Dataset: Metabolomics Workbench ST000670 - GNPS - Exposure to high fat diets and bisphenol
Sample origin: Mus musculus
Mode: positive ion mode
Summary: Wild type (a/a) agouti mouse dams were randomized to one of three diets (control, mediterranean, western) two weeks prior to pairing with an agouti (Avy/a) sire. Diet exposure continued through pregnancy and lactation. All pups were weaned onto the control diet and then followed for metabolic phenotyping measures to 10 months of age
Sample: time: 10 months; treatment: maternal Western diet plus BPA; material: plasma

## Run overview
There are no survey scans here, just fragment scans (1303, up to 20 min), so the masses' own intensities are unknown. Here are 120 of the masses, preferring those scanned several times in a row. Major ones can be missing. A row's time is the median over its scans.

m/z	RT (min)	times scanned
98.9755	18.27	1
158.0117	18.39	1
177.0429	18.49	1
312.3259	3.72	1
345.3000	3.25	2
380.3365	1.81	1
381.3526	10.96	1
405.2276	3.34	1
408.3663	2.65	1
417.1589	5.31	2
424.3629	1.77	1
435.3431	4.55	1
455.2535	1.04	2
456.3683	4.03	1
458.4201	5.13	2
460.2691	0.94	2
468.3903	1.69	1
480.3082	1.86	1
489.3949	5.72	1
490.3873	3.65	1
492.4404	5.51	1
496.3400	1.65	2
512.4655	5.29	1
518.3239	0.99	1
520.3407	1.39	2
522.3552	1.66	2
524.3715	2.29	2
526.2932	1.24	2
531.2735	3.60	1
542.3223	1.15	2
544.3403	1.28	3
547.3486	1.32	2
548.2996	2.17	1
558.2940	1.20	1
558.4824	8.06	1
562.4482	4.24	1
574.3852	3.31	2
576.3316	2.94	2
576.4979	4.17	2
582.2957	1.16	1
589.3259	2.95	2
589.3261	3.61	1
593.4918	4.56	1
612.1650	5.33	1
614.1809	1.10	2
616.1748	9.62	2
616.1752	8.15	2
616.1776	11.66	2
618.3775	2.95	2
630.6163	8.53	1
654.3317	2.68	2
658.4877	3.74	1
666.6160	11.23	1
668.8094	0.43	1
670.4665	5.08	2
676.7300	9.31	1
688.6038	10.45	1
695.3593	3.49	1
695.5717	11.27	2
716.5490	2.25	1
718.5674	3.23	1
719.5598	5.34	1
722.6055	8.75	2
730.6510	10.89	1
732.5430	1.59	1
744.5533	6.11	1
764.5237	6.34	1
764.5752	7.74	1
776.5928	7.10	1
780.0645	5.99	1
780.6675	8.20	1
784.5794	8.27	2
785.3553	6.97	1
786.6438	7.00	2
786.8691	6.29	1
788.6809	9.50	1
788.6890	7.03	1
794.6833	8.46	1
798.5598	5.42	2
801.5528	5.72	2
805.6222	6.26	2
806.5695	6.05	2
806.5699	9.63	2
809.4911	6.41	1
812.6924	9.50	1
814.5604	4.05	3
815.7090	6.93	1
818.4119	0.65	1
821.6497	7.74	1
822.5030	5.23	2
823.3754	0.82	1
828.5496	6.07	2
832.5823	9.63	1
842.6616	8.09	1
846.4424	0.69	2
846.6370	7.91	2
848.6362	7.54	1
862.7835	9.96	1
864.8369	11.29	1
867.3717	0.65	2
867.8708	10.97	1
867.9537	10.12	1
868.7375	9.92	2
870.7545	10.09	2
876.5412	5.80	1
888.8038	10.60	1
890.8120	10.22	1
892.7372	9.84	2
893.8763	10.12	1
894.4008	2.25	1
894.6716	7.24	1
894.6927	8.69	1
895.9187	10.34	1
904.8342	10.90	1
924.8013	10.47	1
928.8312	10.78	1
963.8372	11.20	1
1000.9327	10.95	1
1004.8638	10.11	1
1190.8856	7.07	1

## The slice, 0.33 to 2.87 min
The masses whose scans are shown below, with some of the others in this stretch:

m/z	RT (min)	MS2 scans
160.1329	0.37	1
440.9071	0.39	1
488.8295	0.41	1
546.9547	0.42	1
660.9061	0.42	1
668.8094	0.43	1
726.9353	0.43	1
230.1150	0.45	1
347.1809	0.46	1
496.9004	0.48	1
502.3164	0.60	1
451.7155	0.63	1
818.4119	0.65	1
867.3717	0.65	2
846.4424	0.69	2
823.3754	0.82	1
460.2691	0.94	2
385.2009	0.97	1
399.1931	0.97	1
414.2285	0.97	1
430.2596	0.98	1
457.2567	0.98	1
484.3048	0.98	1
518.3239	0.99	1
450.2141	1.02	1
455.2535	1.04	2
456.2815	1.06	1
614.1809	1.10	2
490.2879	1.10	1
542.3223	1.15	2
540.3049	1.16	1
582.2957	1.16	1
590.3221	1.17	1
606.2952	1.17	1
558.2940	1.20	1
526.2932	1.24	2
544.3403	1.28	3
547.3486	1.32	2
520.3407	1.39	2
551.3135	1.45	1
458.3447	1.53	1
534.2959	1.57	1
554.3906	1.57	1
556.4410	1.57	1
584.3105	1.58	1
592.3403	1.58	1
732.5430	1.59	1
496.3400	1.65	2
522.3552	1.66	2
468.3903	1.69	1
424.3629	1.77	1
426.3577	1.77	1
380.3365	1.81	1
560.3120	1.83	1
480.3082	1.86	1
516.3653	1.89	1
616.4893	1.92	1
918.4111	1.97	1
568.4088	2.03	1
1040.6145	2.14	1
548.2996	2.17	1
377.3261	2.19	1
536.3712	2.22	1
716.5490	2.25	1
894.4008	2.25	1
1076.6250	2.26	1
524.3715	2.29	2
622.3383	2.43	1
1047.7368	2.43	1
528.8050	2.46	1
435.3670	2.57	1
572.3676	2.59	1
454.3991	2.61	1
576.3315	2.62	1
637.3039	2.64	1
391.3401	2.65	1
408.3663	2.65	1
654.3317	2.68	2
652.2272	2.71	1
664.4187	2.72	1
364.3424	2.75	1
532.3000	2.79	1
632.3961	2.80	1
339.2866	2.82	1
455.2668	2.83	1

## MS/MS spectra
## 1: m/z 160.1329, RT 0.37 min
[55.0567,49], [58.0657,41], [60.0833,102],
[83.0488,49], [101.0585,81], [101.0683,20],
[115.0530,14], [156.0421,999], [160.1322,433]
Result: Best ion formula, uncertain: C8H18NO2+. Much of the strong signal is not assigned to this ion.

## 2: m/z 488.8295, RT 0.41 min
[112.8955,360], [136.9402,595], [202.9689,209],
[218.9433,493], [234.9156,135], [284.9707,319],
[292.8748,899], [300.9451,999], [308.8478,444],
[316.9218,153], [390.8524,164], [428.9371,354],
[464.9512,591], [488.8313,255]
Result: Likely inorganic or metal-containing ion. Confidence 0.80.

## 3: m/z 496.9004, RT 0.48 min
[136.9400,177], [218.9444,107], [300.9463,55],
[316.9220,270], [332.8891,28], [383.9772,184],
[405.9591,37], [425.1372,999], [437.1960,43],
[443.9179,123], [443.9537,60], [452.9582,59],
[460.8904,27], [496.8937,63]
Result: Likely inorganic or metal-containing ion. Confidence 0.80.

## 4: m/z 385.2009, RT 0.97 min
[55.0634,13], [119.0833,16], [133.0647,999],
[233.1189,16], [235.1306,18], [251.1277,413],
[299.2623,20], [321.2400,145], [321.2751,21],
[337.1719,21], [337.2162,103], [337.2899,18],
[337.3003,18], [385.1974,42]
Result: C23H29O5+; most likely C23H28O5 as [M+H]+. No structure assigned. Confidence 0.84.
Assigned peaks:
  133.0647: C9H9O+
  251.1277: C14H19O4+
  385.1974: C23H29O5+ precursor

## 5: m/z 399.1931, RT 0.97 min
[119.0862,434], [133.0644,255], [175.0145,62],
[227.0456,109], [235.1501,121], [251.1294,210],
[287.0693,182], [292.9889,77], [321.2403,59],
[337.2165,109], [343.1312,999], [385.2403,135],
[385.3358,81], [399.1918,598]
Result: Mass differences fit C4H8 to 343.1312. Low-mass fragments fit 119.0862 C9H11+.

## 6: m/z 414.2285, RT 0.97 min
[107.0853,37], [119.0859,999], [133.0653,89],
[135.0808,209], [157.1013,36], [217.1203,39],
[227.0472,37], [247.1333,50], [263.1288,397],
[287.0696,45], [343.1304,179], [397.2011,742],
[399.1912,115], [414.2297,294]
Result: C24H32NO5+; most likely C24H28O5 as [M+NH4]+. No structure assigned. Confidence 0.86.
Assigned peaks:
  119.0859: C9H11+
  133.0653: C9H9O+
  135.0808: C9H11O+
  247.1333: C15H19O3+
  263.1288: C15H19O4+
  397.2011: C24H29O5+ loss of NH3
  414.2297: C24H32NO5+ precursor

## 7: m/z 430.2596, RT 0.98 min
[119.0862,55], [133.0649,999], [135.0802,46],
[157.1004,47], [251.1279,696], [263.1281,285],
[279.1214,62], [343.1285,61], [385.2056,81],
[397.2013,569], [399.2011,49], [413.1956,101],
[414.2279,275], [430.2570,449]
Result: Low-mass fragments fit 119.0862 C9H11+. Candidate ion formulas, none certain: C25H36NO5+, score 0.44.

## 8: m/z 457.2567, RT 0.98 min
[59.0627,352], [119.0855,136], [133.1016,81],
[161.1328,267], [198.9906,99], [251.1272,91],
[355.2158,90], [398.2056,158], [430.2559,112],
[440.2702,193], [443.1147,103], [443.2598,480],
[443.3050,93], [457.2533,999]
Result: Low-mass fragments fit 161.1328 C12H17+, 133.1016 C10H13+, 119.0855 C9H11+.

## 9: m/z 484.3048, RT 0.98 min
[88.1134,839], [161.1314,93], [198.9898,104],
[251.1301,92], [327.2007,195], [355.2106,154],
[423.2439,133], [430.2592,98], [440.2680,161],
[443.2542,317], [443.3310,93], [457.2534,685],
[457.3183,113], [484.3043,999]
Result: Best ion formula, uncertain: C29H42NO5+. The call may need more than this one scan.

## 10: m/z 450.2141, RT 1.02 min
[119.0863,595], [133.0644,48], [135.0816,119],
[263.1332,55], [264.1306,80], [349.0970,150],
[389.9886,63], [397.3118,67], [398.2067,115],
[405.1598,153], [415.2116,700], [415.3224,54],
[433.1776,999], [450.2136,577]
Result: Low-mass fragments fit 135.0816 C9H11O+, 119.0863 C9H11+.

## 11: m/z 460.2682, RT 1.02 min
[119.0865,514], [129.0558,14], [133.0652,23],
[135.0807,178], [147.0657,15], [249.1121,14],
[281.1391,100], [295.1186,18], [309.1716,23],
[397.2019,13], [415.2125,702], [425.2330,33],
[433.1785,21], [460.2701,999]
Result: Best ion formula, uncertain: C26H38NO6+. Confidence 0.59.
Assigned peaks:
  119.0865: C9H11+
  135.0807: C9H11O+
  281.1391: C15H21O5+
  415.2125: C24H31O6+ loss of C2H7N
  425.2330: C26H33O5+ loss of H2O + NH3
  460.2701: C26H38NO6+ precursor

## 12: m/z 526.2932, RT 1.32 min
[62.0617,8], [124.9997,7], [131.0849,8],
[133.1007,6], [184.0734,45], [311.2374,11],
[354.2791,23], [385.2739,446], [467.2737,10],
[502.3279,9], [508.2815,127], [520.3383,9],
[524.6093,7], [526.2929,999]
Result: The ion is C27H45NO7P+. Confidence 1.00. Class: Glycerophospholipids.
Assigned peaks:
  184.0734: C5H15NO4P+
  385.2739: C25H37O3+
  508.2815: C27H43NO6P+ loss of H2O
  526.2929: C27H45NO7P+ precursor

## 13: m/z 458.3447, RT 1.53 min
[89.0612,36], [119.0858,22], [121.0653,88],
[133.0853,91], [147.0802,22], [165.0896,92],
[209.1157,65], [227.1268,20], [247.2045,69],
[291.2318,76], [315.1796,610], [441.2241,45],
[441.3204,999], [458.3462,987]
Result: C25H48NO6+; most likely C25H44O6 as [M+NH4]+. No structure assigned. Confidence 0.99. Class: Benzene and substituted derivatives.
Candidates for C25H44O6 [M+NH4]+, with the chance of each:
  CCCCCCC(C)(C)c1ccc(OCCOCCOCCOCCOCCO)cc1: 0.50
  CCCCCCCCCc1ccc(OCCOCCOCCOCCOCCO)cc1: 0.06
  CCC(C)CCC(CC)c1ccc(OCCOCCOCCOCCOCCO)cc1: 0.04
  CCCCCC(C)(CC)c1ccc(OCCOCCOCCOCCOCCO)cc1: 0.04
  something else: 0.36
Assigned peaks:
  121.0653: C8H9O+
  247.2045: C17H27O+
  315.1796: C16H27O6+
  441.3204: C25H45O6+ loss of NH3
  458.3462: C25H48NO6+ precursor

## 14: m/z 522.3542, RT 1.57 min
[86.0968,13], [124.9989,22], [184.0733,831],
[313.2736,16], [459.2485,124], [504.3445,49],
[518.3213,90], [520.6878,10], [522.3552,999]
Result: The ion is C26H53NO7P+. Confidence 1.00. Class: Glycerophospholipids.
Assigned peaks:
  184.0733: C5H15NO4P+
  504.3445: C26H51NO6P+ loss of H2O
  522.3552: C26H53NO7P+ precursor

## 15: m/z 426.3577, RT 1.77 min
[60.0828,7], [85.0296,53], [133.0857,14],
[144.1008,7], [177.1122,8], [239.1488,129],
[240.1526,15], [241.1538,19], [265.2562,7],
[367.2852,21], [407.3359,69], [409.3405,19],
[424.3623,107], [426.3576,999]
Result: CAR 18:1, C25H47NO4, [M+H]+; acylcarnitine by its class-specific fragments. Double-bond position and branching are not determined.
Assigned peaks:
  85.0296: C4H5O2+
  367.2852: C22H39O4+ loss of C3H9N
  426.3576: C25H48NO4+ precursor

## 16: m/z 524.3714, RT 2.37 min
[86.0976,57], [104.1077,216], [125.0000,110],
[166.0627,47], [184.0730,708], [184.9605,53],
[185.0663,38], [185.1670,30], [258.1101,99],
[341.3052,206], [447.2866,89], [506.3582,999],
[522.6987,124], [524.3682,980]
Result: lysophosphatidylcholine; LPC 18:0; C26H54NO7P; [M+H]+.
Assigned peaks:
  86.0976: C5H12N+
  104.1077: C5H14NO+
  125.0000: C2H6O4P+
  166.0627: C5H13NO3P+
  184.0730: C5H15NO4P+
  258.1101: C8H21NO6P+
  341.3052: C21H41O3+
  447.2866: C23H44O6P+
  506.3582: C26H53NO6P+ loss of H2O
  524.3682: C26H55NO7P+ precursor

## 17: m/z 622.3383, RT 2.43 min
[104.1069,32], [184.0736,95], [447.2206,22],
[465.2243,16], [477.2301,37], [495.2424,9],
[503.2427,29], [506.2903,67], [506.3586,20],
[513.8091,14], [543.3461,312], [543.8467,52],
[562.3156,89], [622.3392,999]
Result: Mass differences fit C2H4O2 to 562.3156. Low-mass fragments fit 104.1069 C5H14NO+.

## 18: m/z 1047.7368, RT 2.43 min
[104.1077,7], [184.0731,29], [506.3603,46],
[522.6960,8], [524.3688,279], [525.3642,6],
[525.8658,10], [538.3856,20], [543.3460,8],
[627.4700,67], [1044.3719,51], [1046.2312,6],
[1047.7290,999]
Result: The ion is C52H109N2O14P2+.

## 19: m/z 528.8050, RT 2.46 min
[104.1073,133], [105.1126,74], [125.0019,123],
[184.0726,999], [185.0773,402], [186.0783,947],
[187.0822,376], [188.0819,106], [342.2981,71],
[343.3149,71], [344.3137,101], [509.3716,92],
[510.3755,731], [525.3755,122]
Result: Low-mass fragments fit 105.1126 C3H13N4+, 104.1073 C5H14NO+.

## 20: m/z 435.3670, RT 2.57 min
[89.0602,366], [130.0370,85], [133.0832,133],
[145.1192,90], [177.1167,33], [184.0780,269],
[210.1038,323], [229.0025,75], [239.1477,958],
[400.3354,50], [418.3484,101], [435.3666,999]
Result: The ion is C24H51O6+. Another ion of the same compound would help confirm this. Confidence 0.95.
Assigned peaks:
  239.1477: C10H23O6+
  435.3666: C24H51O6+ precursor

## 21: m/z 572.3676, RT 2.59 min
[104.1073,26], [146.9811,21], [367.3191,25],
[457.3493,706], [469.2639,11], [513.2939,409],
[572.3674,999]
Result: The ion is C28H56NNaO7P+.

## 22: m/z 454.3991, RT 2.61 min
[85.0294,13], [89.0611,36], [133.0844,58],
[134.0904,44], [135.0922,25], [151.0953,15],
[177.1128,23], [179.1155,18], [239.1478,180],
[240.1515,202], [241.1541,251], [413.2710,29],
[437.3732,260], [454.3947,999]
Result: Mass differences fit NH3 to 437.3732. Low-mass fragments fit 85.0294 C4H5O2+.

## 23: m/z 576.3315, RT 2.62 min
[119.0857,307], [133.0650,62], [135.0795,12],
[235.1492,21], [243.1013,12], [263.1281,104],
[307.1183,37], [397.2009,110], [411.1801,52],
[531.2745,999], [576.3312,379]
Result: Mass differences fit C2H7N to 531.2745. Low-mass fragments fit 119.0857 C9H11+. Candidate ion formulas, none certain: C35H46NO6+, score 0.21; C28H51NO9P+, score 0.10.

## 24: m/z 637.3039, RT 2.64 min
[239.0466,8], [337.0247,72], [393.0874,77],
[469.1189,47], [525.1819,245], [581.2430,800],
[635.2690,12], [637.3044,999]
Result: Best ion formula, uncertain: C33H51O8P2+. Another ion of the same compound would help confirm this. Confidence 0.59.
Assigned peaks:
  393.0874: C15H23O8P2+
  469.1189: C21H27O8P2+
  525.1819: C25H35O8P2+
  581.2430: C29H43O8P2+ loss of C4H8
  637.3044: C33H51O8P2+ precursor

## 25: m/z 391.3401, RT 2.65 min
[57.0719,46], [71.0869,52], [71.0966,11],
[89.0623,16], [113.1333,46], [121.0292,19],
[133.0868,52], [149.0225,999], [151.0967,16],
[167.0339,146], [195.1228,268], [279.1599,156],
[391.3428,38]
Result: Best ion formula, uncertain: C22H47O5+. A better scan would help confirm this.

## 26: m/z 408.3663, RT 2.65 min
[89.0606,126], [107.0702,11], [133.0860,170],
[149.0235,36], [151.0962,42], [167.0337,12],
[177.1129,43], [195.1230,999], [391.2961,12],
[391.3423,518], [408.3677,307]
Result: Tentatively 2-[2-[2-(2-tetradecoxyethoxy)ethoxy]ethoxy]ethanol, CCCCCCCCCCCCCCOCCOCCOCCOCCO or a related isomer (C22H46O5, [M+NH4]+). Confidence 0.51. Class: Organooxygen compounds.
Assigned peaks:
  151.0962: C6H15O4+
  195.1230: C8H19O5+
  391.3423: C22H47O5+ loss of NH3
  408.3677: C22H50NO5+ precursor

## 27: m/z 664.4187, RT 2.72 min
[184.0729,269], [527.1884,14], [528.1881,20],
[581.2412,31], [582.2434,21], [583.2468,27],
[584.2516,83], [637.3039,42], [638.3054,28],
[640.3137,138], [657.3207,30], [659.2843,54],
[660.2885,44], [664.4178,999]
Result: Probably PS 27:1, C33H62NO10P, as [M+H]+.

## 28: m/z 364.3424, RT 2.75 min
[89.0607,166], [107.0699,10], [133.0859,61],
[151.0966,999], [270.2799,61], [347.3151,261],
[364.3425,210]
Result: [M+NH4]+ of C20H42O4; probably 2-[2-(2-tetradecoxyethoxy)ethoxy]ethanol, CCCCCCCCCCCCCCOCCOCCOCCO or a near isomer. Confidence 0.72. Class: Organooxygen compounds.
Assigned peaks:
  151.0966: C6H15O4+
  270.2799: C17H36NO+
  347.3151: C20H43O4+ loss of NH3
  364.3425: C20H46NO4+ precursor

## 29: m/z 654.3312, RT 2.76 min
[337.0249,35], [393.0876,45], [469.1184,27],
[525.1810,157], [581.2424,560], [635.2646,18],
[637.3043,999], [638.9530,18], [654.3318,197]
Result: Tentatively CC(C)(C)c1ccc(OP2(=O)OCC3(CO2)COP(=O)(Oc2ccc(C(C)(C)C)cc2C(C)(C)C)OC3)c(C(C)(C)C)c1 (C33H50O8P2, [M+NH4]+). Confidence 0.63.
Candidates for C33H50O8P2 [M+NH4]+, with the chance of each:
  CC(C)(C)c1ccc(OP2(=O)OCC3(CO2)COP(=O)(Oc2ccc(C(C)(C)C)cc2C(C)(C)C)OC3)c(C(C)(C)C)c1: 0.63
  something else: 0.37
Assigned peaks:
  393.0876: C15H23O8P2+
  525.1810: C25H35O8P2+
  581.2424: C29H43O8P2+ loss of C4H11N
  637.3043: C33H51O8P2+ loss of NH3
  654.3318: C33H54NO8P2+ precursor

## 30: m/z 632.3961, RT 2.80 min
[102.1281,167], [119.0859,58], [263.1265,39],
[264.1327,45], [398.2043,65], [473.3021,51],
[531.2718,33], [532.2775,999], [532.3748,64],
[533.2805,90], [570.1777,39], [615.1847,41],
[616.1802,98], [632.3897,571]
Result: Low-mass fragments fit 119.0859 C9H11+, 102.1281 C6H16N+.

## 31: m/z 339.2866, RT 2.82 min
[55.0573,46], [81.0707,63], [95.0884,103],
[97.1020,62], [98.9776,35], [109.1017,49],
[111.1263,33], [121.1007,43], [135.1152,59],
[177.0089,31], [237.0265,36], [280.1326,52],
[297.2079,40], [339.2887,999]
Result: Low-mass fragments fit 109.1017 C8H13+, 97.1020 C7H13+, 81.0707 C6H9+.

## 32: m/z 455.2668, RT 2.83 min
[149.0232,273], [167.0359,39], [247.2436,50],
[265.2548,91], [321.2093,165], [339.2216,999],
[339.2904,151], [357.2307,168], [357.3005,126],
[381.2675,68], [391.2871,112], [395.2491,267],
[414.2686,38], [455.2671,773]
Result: Candidate ion formulas, none certain: C21H45O6P2+, score 0.13.

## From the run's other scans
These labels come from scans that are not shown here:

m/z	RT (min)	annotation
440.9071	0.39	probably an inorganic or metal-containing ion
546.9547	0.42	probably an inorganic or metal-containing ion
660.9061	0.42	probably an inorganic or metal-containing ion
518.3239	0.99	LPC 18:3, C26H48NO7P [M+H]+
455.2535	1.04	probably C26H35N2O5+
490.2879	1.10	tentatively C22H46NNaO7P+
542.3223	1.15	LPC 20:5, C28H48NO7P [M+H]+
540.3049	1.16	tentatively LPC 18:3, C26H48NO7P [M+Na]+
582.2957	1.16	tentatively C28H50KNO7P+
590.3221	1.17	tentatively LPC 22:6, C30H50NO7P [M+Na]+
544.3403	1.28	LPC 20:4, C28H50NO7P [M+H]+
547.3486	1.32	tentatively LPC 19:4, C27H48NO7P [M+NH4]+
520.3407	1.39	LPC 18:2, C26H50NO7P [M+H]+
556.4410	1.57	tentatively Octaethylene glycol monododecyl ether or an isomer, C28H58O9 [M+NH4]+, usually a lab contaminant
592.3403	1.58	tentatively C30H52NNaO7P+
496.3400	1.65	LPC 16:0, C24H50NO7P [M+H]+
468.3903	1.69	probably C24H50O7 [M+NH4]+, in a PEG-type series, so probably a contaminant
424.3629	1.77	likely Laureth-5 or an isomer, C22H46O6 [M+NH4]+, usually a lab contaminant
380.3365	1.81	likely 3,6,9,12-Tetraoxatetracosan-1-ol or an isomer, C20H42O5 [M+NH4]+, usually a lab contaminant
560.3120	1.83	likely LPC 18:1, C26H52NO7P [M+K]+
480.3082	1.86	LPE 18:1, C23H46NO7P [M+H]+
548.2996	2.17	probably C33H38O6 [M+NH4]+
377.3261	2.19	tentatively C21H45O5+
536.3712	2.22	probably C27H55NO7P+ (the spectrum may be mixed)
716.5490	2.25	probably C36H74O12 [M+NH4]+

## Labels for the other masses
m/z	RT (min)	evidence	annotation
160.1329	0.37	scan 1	tentatively C8H18NO2+ (the spectrum may be mixed)
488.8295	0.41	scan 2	probably an inorganic or metal-containing ion
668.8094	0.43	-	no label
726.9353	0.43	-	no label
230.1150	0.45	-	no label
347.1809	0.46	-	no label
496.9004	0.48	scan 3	probably an inorganic or metal-containing ion
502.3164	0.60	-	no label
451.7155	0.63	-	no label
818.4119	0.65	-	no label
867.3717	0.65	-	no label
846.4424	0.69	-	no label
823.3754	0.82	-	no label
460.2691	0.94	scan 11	tentatively C26H38NO6+
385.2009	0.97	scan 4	probably C23H28O5 [M+H]+
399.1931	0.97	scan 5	no label
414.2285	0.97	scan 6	probably C24H28O5 [M+NH4]+
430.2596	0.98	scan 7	no label
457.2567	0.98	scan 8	no label
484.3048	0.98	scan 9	tentatively C29H42NO5+
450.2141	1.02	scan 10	no label
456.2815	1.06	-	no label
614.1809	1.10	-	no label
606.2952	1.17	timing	probably [M+K]+ of the molecule that gives 590.3221 (tentatively LPC 22:6)
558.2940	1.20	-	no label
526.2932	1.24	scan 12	C27H45NO7P+
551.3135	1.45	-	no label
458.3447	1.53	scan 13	probably C25H44O6 [M+NH4]+
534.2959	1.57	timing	probably [M+K]+ of the molecule that gives 496.3400 (LPC 16:0)
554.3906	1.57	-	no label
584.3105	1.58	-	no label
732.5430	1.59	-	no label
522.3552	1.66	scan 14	C26H53NO7P+
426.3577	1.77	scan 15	CAR 18:1, C25H47NO4 [M+H]+
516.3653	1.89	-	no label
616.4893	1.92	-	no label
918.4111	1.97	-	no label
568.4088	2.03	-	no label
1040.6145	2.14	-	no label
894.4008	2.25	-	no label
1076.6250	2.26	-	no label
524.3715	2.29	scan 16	LPC 18:0, C26H54NO7P [M+H]+
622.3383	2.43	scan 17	no label
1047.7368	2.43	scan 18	probably C52H109N2O14P2+
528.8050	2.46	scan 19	no label
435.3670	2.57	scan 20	probably C24H51O6+
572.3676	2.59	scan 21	probably C28H56NNaO7P+
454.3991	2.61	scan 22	no label
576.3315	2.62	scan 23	no label
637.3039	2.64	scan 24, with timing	probably [M+H]+ of the molecule that gives 654.3317 (C33H50O8P2), usually a lab contaminant
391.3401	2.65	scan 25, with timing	probably [M+H]+ of the molecule that gives 408.3663 (C22H46O5), usually a lab contaminant
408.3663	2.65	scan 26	tentatively 2-[2-[2-(2-tetradecoxyethoxy)ethoxy]ethoxy]ethanol or an isomer, C22H46O5 [M+NH4]+, usually a lab contaminant
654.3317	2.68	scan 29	tentatively CC(C)(C)c1ccc(OP2(=O)OCC3(CO2)COP(=O)(Oc2ccc(C(C)(C)C)cc2C(C)(C)C)OC3)c(C(C)(C)C)c1, C33H50O8P2 [M+NH4]+, usually a lab contaminant
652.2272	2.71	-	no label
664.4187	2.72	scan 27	likely PS 27:1, C33H62NO10P [M+H]+
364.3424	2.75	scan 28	likely 2-[2-(2-tetradecoxyethoxy)ethoxy]ethanol or an isomer, C20H42O4 [M+NH4]+, usually a lab contaminant
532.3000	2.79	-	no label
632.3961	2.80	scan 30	no label
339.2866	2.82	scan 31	no label
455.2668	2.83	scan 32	no label

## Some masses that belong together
- At 1.17 min, 2 masses probably come from one molecule, tentatively LPC 22:6 (C30H50NO7P): 590.3221 [M+Na]+ and 606.2952 [M+K]+.
- At 1.65 min, 2 masses probably come from one molecule, LPC 16:0 (C24H50NO7P): 496.3400 [M+H]+ and 534.2959 [M+K]+.
- At 2.65 min, 2 masses probably come from one molecule, tentatively 2-[2-[2-(2-tetradecoxyethoxy)ethoxy]ethoxy]ethanol or an isomer (C22H46O5), usually a lab contaminant: 408.3663 [M+NH4]+ and 391.3401 [M+H]+.
- At 2.68 min, 2 masses probably come from one molecule, tentatively CC(C)(C)c1ccc(OP2(=O)OCC3(CO2)COP(=O)(Oc2ccc(C(C)(C)C)cc2C(C)(C)C)OC3)c(C(C)(C)C)c1 (C33H50O8P2), usually a lab contaminant: 654.3317 [M+NH4]+ and 637.3039 [M+H]+.